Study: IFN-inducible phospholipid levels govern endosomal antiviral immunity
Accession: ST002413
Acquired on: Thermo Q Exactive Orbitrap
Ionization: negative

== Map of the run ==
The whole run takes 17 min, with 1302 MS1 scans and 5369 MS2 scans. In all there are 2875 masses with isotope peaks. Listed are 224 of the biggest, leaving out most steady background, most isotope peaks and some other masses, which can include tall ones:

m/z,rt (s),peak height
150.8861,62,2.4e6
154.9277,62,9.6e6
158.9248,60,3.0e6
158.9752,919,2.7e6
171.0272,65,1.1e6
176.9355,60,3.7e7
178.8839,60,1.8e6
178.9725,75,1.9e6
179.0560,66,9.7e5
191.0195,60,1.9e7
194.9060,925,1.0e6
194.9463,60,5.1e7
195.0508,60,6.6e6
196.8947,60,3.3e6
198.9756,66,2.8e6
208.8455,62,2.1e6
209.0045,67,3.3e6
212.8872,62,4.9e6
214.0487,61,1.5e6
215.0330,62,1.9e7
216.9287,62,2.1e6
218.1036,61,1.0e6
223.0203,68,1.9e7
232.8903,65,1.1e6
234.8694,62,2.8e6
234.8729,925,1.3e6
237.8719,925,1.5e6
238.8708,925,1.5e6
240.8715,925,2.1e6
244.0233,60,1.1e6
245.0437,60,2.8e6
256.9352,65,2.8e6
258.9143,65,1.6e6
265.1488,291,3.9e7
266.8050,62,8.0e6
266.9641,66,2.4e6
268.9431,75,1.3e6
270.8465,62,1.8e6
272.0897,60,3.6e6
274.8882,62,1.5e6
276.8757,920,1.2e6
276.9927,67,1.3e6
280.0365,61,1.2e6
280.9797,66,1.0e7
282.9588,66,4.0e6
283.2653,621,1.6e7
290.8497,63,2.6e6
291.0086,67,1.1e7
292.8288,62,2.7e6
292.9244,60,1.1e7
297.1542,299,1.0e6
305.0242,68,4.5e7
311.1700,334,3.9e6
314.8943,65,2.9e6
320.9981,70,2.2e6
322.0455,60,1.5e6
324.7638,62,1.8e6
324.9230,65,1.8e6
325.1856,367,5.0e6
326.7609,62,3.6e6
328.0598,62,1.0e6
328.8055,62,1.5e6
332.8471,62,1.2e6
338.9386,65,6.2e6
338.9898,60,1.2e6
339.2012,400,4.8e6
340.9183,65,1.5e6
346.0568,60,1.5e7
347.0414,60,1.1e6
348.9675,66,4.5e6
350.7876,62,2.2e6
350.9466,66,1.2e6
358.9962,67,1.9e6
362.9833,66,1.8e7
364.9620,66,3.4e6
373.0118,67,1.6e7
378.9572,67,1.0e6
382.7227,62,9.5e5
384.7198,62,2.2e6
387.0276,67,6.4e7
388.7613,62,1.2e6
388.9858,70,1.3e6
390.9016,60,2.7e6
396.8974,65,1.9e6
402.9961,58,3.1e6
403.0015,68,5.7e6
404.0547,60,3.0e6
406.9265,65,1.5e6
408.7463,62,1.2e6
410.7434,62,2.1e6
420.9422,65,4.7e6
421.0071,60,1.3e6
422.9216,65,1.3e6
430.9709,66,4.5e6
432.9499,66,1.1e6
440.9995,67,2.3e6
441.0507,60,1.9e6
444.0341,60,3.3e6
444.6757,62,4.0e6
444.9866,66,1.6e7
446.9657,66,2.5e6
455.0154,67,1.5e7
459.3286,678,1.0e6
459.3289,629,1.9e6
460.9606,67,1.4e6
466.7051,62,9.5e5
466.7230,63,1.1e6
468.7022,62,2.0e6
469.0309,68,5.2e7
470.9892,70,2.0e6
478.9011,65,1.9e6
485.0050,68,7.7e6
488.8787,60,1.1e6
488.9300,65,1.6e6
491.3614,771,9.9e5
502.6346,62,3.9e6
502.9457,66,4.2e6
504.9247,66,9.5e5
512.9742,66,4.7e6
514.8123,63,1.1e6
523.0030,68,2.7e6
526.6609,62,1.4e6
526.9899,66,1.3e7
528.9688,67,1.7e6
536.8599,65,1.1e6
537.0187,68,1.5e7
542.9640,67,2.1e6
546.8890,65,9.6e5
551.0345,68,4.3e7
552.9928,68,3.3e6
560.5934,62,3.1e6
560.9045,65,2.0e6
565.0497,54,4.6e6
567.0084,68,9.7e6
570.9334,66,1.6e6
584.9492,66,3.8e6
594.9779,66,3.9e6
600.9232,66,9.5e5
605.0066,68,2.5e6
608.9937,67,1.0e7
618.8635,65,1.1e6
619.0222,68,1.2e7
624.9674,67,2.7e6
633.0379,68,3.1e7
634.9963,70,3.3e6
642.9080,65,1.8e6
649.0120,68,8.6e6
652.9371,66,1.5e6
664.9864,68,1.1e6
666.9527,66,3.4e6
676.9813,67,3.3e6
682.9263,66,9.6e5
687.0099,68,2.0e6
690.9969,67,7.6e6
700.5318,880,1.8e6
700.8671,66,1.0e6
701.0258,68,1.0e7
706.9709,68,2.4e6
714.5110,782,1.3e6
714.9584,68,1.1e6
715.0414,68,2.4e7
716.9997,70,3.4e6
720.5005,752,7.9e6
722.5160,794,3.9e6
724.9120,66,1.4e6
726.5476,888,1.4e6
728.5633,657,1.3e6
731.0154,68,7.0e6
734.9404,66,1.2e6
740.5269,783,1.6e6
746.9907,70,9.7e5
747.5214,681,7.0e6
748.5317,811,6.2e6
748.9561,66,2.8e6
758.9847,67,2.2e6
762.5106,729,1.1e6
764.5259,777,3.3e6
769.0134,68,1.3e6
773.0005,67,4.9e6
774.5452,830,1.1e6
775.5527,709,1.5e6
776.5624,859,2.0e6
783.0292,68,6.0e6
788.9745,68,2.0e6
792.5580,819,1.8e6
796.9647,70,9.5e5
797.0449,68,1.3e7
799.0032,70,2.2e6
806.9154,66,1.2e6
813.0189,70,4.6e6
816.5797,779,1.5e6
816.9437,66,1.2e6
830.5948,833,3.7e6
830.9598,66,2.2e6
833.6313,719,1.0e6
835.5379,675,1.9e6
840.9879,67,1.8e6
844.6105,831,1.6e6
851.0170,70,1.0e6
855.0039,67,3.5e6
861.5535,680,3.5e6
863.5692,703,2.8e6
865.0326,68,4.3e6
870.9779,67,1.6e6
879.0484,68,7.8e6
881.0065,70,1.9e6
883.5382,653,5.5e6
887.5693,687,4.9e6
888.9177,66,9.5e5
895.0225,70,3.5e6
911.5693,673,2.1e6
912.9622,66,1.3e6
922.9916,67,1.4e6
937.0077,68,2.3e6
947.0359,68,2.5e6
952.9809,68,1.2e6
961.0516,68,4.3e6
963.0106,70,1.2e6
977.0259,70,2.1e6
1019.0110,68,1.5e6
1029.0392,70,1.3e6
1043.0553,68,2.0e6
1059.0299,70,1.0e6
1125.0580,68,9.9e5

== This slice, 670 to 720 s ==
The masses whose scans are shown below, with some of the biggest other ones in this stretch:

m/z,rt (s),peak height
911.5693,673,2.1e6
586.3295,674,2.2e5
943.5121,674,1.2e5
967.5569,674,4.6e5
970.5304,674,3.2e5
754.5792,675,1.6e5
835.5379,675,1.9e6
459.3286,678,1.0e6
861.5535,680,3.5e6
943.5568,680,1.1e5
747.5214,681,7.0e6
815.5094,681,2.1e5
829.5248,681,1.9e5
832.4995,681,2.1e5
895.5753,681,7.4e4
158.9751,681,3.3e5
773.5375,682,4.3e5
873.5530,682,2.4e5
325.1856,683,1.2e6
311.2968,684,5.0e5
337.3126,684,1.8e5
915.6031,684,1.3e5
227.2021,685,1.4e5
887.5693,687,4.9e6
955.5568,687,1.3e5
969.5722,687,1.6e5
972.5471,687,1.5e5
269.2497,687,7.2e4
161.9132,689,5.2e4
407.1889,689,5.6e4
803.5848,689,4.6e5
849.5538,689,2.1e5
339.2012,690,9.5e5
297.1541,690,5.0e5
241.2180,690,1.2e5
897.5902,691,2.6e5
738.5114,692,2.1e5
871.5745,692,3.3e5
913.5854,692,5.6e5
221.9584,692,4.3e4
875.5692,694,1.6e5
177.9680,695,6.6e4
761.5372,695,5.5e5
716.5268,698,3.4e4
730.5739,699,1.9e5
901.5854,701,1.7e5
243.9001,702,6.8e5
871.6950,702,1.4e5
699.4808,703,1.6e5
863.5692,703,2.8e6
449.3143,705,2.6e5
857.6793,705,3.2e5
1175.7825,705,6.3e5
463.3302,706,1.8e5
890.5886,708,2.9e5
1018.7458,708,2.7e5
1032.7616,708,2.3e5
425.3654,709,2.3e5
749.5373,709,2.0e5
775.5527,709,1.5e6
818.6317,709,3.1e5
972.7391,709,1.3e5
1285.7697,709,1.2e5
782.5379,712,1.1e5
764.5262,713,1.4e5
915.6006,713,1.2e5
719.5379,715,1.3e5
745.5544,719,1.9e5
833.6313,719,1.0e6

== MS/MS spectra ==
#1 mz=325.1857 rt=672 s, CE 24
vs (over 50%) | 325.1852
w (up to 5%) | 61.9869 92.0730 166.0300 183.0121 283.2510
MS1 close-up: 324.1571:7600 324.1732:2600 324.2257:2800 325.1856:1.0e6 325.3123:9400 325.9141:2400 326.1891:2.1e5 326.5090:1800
Composition C18H29O3S-; not identified further. This scan alone may not settle the call.

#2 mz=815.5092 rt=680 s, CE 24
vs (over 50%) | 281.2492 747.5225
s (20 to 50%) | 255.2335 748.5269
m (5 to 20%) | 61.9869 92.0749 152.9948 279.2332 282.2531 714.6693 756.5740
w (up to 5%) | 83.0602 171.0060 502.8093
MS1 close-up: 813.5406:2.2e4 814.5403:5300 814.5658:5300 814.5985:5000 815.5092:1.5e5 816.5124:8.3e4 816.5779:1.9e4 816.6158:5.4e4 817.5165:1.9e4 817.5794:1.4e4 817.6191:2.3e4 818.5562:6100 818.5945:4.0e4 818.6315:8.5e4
Composition C41H77NaO12P-; not identified further. This ion alone may not settle the call.
Peaks: m/z 281.2492 C18H33O2-; m/z 279.2332 C18H31O2-; m/z 255.2335 C16H31O2-

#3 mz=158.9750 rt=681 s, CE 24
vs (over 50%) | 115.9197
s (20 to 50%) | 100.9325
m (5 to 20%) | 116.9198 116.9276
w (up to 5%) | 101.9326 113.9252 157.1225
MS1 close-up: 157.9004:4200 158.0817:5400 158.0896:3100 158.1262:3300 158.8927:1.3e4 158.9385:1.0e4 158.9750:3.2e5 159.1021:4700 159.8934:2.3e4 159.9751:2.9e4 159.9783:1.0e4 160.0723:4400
Likely inorganic or metal-containing ion.

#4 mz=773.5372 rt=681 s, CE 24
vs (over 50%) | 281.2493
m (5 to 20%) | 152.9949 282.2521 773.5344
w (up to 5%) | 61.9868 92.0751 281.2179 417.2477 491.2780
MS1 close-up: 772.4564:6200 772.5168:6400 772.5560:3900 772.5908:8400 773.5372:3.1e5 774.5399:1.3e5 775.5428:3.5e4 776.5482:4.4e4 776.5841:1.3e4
Lipid: PG 18:1_18:1 (C42H79O10P, [M-H]-).
Peaks: m/z 773.5344 C42H78O10P- (precursor); m/z 281.2493 C18H33O2-

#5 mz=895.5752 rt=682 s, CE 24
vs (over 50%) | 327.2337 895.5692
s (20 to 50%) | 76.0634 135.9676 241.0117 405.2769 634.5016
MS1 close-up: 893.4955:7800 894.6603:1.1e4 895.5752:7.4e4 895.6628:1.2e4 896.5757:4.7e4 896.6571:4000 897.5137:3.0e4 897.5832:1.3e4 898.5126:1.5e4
A weak lead: PI O-40:6, C49H85O12P, [M-H]-.

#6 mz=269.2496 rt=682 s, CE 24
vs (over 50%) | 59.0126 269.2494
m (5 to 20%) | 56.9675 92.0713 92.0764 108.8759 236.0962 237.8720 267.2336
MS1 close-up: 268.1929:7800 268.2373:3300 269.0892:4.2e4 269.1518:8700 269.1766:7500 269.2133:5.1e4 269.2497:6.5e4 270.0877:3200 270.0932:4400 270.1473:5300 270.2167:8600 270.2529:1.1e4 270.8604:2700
Composition C17H33O2-; not identified further. Possibly formed in the source. The spectrum may be mixed.

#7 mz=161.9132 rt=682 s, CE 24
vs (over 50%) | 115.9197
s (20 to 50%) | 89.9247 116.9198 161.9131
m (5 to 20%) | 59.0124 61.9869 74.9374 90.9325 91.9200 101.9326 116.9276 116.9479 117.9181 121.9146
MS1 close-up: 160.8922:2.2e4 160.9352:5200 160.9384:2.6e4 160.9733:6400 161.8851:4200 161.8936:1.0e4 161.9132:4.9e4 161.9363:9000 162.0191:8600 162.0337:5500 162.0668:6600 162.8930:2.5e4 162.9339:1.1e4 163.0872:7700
Likely inorganic or metal-containing ion.

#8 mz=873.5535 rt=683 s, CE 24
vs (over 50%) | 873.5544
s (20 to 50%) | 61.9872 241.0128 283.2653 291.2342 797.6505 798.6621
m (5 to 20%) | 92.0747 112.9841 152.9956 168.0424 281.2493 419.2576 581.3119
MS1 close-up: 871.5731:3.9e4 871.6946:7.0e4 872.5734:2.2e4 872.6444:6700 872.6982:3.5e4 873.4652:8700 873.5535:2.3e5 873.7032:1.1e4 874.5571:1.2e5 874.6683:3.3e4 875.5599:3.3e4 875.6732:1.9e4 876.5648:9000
phosphatidylinositol; PI 18:0_19:3; C46H83O13P; [M-H]-. Double-bond positions are not determined.
Peaks: m/z 873.5544 C46H82O13P- (precursor); m/z 581.3119 C27H50O11P-; m/z 419.2576 C21H40O6P-; m/z 291.2342 C19H31O2-; m/z 283.2653 C18H35O2-; m/z 281.2493 C18H33O2-; m/z 241.0128 C6H10O8P-; m/z 168.0424 C8H8O4-•; m/z 152.9956 C3H6O5P-

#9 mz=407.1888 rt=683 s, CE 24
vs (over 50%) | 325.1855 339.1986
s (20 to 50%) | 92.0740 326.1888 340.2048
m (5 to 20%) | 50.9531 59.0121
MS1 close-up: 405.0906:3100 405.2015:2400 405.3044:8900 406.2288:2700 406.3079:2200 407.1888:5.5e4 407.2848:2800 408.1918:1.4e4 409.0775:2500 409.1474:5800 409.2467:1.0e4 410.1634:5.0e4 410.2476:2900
Tentative composition C20H32NaO5S-. This ion alone may not settle the call.
Peaks: m/z 325.1855 C18H29O3S- loss of C2H3NaO2

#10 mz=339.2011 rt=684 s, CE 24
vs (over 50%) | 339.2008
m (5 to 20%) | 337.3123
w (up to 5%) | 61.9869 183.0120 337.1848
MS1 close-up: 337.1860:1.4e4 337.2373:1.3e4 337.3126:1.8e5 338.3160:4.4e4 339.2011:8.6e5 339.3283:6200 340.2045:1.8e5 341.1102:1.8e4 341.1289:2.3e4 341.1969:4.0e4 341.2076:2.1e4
Tentative composition C19H31O3S-. This scan alone may not settle the call.

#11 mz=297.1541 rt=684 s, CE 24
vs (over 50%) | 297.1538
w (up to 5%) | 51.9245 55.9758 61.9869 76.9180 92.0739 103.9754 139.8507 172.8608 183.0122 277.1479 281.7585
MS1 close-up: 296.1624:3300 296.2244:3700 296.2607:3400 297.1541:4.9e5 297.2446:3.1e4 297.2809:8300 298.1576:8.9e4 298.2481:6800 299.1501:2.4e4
Composition C16H25O3S-; not identified further. This scan alone may not settle the call.

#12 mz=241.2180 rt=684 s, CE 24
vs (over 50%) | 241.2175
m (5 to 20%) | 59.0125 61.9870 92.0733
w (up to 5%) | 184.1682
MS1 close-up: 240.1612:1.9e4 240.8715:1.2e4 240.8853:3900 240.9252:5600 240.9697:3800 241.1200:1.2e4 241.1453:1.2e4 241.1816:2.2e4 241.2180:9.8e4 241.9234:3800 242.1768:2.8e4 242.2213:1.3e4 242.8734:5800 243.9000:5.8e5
Tentative composition C15H29O2-. Possibly formed in the source.

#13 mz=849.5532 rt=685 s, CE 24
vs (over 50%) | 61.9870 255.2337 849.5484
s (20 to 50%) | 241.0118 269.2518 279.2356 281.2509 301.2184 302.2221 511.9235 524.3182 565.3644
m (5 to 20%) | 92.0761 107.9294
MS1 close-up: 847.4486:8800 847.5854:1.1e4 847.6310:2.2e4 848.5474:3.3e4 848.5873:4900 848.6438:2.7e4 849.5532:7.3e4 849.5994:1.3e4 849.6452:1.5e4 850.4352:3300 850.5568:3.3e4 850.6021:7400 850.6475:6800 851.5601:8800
Tentative composition C44H82O13P-.

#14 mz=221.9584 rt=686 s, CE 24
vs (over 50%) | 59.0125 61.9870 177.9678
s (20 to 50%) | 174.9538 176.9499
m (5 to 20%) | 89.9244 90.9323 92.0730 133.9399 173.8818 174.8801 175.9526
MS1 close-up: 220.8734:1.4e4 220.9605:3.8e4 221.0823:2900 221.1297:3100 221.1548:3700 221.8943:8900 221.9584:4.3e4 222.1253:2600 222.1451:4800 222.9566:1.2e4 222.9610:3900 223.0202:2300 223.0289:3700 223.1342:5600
Likely inorganic or metal-containing ion.

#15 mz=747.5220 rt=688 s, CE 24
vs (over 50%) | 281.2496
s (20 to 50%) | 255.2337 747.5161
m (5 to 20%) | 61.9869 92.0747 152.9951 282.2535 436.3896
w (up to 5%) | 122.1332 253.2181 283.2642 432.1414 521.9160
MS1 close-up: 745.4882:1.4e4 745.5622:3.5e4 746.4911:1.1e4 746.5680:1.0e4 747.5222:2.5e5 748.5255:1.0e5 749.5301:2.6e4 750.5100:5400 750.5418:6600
Lipid: PG 16:0_18:1 (C40H77O10P, [M-H]-). Double-bond positions are not determined.
Peaks: m/z 747.5161 C40H76O10P- (precursor); m/z 283.2642 C18H35O2-; m/z 281.2496 C18H33O2-; m/z 255.2337 C16H31O2-

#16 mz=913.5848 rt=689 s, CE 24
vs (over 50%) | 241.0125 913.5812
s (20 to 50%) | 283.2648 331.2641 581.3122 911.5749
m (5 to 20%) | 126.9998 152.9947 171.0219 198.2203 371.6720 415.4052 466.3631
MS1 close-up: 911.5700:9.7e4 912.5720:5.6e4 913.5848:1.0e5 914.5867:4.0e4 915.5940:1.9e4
The fragments point to phosphatidylinositol: PI 18:0_22:4, C49H87O13P, [M-H]-.
Peaks: m/z 581.3122 C27H50O11P-; m/z 331.2641 C22H35O2-; m/z 283.2648 C18H35O2-; m/z 241.0125 C6H10O8P-; m/z 171.0219 C7H8O3P-

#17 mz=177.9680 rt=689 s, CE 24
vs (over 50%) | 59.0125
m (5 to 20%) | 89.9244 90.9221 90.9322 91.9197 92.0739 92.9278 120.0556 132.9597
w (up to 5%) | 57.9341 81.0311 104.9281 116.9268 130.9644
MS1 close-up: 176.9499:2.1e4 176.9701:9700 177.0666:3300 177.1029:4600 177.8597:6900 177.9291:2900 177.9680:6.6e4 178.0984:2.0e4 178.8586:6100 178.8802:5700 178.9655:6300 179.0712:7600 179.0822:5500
Likely inorganic or metal-containing ion.

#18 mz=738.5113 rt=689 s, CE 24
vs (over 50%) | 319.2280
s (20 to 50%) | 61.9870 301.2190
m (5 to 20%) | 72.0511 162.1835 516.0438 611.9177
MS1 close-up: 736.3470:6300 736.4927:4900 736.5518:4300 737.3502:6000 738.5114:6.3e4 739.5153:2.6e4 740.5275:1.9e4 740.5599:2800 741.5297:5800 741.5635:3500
Tentative composition C41H73NO8P-.
Peaks: m/z 319.2280 C20H31O3-

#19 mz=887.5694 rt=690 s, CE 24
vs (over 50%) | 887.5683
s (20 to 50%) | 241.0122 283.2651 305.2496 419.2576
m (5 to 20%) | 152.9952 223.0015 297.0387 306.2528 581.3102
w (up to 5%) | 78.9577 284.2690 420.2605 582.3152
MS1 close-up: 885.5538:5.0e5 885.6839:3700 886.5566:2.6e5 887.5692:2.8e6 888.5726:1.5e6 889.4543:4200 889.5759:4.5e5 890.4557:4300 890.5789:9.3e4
PI 18:0_20:3, C47H85O13P, [M-H]-; phosphatidylinositol by its class-specific fragments.
Peaks: m/z 581.3102 C27H50O11P-; m/z 419.2576 C21H40O6P-; m/z 305.2496 C20H33O2-; m/z 297.0387 C9H14O9P-; m/z 283.2651 C18H35O2-; m/z 241.0122 C6H10O8P-; m/z 223.0015 C6H8O7P-; m/z 152.9952 C3H6O5P-

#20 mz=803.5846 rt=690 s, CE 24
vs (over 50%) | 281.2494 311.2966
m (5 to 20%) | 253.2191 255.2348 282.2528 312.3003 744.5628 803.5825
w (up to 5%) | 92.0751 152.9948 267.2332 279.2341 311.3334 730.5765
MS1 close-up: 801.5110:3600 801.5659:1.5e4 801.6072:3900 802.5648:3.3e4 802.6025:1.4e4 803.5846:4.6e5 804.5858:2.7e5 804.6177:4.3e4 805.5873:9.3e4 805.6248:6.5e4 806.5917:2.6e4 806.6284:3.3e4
The fragments point to phosphatidylglycerol (or its isomer BMP): PG 18:1_20:0, C44H85O10P, [M-H]-.
Peaks: m/z 803.5825 C44H84O10P- (precursor); m/z 311.2966 C20H39O2-; m/z 281.2494 C18H33O2-

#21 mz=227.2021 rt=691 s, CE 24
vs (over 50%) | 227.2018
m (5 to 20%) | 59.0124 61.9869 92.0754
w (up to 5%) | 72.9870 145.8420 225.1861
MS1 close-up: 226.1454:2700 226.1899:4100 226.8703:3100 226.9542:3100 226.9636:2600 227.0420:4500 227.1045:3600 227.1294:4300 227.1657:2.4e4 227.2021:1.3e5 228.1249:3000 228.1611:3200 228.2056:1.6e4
Tentative composition C14H27O2-. Possibly formed in the source.

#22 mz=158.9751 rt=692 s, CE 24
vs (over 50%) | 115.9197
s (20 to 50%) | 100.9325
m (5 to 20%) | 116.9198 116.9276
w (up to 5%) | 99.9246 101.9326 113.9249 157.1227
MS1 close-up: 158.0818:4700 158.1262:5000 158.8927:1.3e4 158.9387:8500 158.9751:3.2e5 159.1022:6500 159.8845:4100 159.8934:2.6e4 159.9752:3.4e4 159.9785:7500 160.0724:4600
Likely inorganic or metal-containing ion.

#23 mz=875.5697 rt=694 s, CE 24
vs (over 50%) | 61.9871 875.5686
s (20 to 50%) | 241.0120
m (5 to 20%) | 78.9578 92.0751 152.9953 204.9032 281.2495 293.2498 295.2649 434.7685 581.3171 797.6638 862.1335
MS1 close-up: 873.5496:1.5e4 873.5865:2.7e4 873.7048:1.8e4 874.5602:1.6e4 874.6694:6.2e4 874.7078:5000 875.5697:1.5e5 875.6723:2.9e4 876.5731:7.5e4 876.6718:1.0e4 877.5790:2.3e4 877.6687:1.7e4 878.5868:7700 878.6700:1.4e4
Composition C46H84O13P-; not identified further. This scan alone may not settle the call.

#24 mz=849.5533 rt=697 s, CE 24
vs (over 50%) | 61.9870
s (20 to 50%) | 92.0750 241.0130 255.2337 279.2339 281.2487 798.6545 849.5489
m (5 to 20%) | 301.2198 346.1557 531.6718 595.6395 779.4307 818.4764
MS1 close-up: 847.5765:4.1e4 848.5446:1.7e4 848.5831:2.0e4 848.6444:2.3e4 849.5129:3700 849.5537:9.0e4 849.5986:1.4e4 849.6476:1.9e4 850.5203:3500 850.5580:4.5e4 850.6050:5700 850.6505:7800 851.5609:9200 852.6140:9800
Tentative composition C44H82O13P-.

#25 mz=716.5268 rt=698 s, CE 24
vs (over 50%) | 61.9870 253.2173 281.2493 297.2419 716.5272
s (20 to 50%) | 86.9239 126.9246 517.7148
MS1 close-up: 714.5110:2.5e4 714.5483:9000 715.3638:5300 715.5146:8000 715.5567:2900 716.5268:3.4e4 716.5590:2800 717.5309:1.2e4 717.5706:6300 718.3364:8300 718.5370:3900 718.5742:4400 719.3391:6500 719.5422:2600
Tentative composition C39H75NO8P-.

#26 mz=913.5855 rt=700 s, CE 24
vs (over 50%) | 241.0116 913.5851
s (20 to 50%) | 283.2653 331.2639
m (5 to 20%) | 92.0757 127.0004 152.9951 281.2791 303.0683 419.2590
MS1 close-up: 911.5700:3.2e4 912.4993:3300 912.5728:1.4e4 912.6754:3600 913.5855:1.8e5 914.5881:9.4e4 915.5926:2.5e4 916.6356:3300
Fragments are those of a phosphatidylinositol. Mass fits PI 18:0_22:4, C49H87O13P, as [M-H]-.
Peaks: m/z 913.5851 C49H86O13P- (precursor); m/z 419.2590 C28H35O3-; m/z 283.2653 C18H35O2-; m/z 241.0116 C6H10O8P-

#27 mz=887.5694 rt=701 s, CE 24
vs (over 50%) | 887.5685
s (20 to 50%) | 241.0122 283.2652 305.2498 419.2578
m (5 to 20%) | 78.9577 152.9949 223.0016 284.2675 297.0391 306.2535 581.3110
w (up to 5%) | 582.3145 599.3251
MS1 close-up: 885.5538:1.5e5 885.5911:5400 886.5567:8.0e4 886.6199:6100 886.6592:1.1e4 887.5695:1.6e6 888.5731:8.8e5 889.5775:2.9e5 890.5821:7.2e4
phosphatidylinositol; PI 18:0_20:3; C47H85O13P; [M-H]-.
Peaks: m/z 887.5685 C47H84O13P- (precursor); m/z 581.3110 C27H50O11P-; m/z 419.2578 C21H40O6P-; m/z 305.2498 C20H33O2-; m/z 297.0391 C9H14O9P-; m/z 283.2652 C18H35O2-; m/z 241.0122 C6H10O8P-; m/z 223.0016 C6H8O7P-

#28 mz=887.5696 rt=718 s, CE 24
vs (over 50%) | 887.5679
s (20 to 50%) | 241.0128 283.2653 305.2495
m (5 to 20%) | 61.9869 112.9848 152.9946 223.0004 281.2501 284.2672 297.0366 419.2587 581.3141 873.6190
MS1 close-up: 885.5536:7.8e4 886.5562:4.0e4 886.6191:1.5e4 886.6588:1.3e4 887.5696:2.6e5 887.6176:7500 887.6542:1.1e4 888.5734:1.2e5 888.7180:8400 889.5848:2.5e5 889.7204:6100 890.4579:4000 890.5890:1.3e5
The fragments point to phosphatidylinositol: PI 18:0_20:3, C47H85O13P, [M-H]-.
Peaks: m/z 887.5679 C47H84O13P- (precursor); m/z 419.2587 C21H40O6P-; m/z 305.2495 C20H33O2-; m/z 283.2653 C18H35O2-; m/z 281.2501 C18H33O2-; m/z 241.0128 C6H10O8P-

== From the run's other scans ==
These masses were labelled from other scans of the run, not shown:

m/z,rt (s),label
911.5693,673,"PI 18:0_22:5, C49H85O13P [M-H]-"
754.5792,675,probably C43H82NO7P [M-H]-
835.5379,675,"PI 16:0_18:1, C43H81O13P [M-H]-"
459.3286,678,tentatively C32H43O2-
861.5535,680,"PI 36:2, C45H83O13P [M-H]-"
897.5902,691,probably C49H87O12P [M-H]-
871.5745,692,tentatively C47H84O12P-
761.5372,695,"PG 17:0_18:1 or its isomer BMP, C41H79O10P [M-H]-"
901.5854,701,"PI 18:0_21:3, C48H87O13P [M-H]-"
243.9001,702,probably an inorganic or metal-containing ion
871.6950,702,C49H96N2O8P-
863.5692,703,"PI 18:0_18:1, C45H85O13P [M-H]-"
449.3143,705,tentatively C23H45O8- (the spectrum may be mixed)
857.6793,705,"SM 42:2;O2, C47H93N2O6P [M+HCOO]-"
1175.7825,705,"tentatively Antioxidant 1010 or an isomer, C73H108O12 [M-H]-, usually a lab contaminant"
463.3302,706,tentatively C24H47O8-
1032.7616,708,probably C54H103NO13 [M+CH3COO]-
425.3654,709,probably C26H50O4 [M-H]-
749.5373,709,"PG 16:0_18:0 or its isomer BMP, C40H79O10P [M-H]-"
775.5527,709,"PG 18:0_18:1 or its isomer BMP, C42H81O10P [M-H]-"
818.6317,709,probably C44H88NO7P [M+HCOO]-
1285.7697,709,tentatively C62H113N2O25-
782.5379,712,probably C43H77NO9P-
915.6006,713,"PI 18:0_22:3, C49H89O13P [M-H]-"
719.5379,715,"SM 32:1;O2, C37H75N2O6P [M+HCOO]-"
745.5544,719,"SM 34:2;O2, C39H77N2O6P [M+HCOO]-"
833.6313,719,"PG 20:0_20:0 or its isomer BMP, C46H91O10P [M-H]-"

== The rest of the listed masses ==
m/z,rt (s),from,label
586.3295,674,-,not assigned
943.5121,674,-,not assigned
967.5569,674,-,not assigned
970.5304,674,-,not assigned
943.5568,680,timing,probably [M-H+CH3COONa]- of the molecule that gives 861.5535 (PI 36:2)
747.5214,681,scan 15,"PG 16:0_18:1 or its isomer BMP, C40H77O10P [M-H]-"
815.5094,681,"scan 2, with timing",probably [M-H+HCOONa]- of the molecule that gives 747.5214 (PG 16:0_18:1 or its isomer BMP)
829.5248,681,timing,probably [M-H+CH3COONa]- of the molecule that gives 747.5214 (PG 16:0_18:1 or its isomer BMP)
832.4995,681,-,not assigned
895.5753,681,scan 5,"tentatively PI O-40:6, C49H85O12P [M-H]-"
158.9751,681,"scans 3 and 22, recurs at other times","probably an inorganic or metal-containing ion (perhaps background, or a peak's tail)"
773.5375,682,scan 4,"PG 18:1_18:1 or its isomer BMP, C42H79O10P [M-H]-"
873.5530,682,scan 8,"PI 18:0_19:3, C46H83O13P [M-H]-"
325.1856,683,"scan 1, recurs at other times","probably C18H29O3S- (perhaps background, or a peak's tail)"
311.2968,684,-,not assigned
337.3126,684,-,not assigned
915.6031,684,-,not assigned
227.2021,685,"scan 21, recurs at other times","tentatively C14H27O2- (perhaps background, or a peak's tail)"
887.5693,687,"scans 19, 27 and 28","PI 18:0_20:3, C47H85O13P [M-H]-"
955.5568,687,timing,probably [M-H+HCOONa]- of the molecule that gives 887.5693 (PI 18:0_20:3)
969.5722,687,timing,probably [M-H+CH3COONa]- of the molecule that gives 887.5693 (PI 18:0_20:3)
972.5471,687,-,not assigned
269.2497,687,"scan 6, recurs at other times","probably C17H33O2- (the spectrum may be mixed) (perhaps background, or a peak's tail)"
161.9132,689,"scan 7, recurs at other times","probably an inorganic or metal-containing ion (perhaps background, or a peak's tail)"
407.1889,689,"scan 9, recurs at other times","tentatively C20H32NaO5S- (perhaps background, or a peak's tail)"
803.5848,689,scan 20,"PG 18:1_20:0 or its isomer BMP, C44H85O10P [M-H]-"
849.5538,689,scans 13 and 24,tentatively C44H82O13P-
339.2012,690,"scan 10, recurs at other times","tentatively C19H31O3S- (perhaps background, or a peak's tail)"
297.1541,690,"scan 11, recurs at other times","probably C16H25O3S- (perhaps background, or a peak's tail)"
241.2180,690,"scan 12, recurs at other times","tentatively C15H29O2- (perhaps background, or a peak's tail)"
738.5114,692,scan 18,tentatively C41H73NO8P-
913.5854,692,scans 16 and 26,"PI 18:0_22:4, C49H87O13P [M-H]-"
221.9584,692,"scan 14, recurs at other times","probably an inorganic or metal-containing ion (perhaps background, or a peak's tail)"
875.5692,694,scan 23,probably C46H84O13P-
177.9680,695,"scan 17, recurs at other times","probably an inorganic or metal-containing ion (perhaps background, or a peak's tail)"
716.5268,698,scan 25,tentatively C39H75NO8P-
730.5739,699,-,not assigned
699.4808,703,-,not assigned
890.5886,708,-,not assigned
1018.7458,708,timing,probably [M+HCOO]- of the molecule that gives 1032.7616 (C54H103NO13)
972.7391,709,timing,probably [M-H]- of the molecule that gives 1032.7616 (C54H103NO13)
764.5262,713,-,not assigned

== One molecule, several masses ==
- At 680 s, 2 masses probably come from one molecule, PI 36:2 (C45H83O13P): 861.5535 [M-H]- and 943.5568 [M-H+CH3COONa]-.
- At 681 s, 3 masses probably come from one molecule, PG 16:0_18:1 or its isomer BMP (C40H77O10P): 747.5214 [M-H]-, 815.5094 [M-H+HCOONa]- and 829.5248 [M-H+CH3COONa]-.
- At 687 s, 3 masses probably come from one molecule, PI 18:0_20:3 (C47H85O13P): 887.5693 [M-H]-, 955.5568 [M-H+HCOONa]- and 969.5722 [M-H+CH3COONa]-.
- At 708 s, 3 masses probably come from one molecule, C54H103NO13: 1032.7616 [M+CH3COO]-, 972.7391 [M-H]- and 1018.7458 [M+HCOO]-.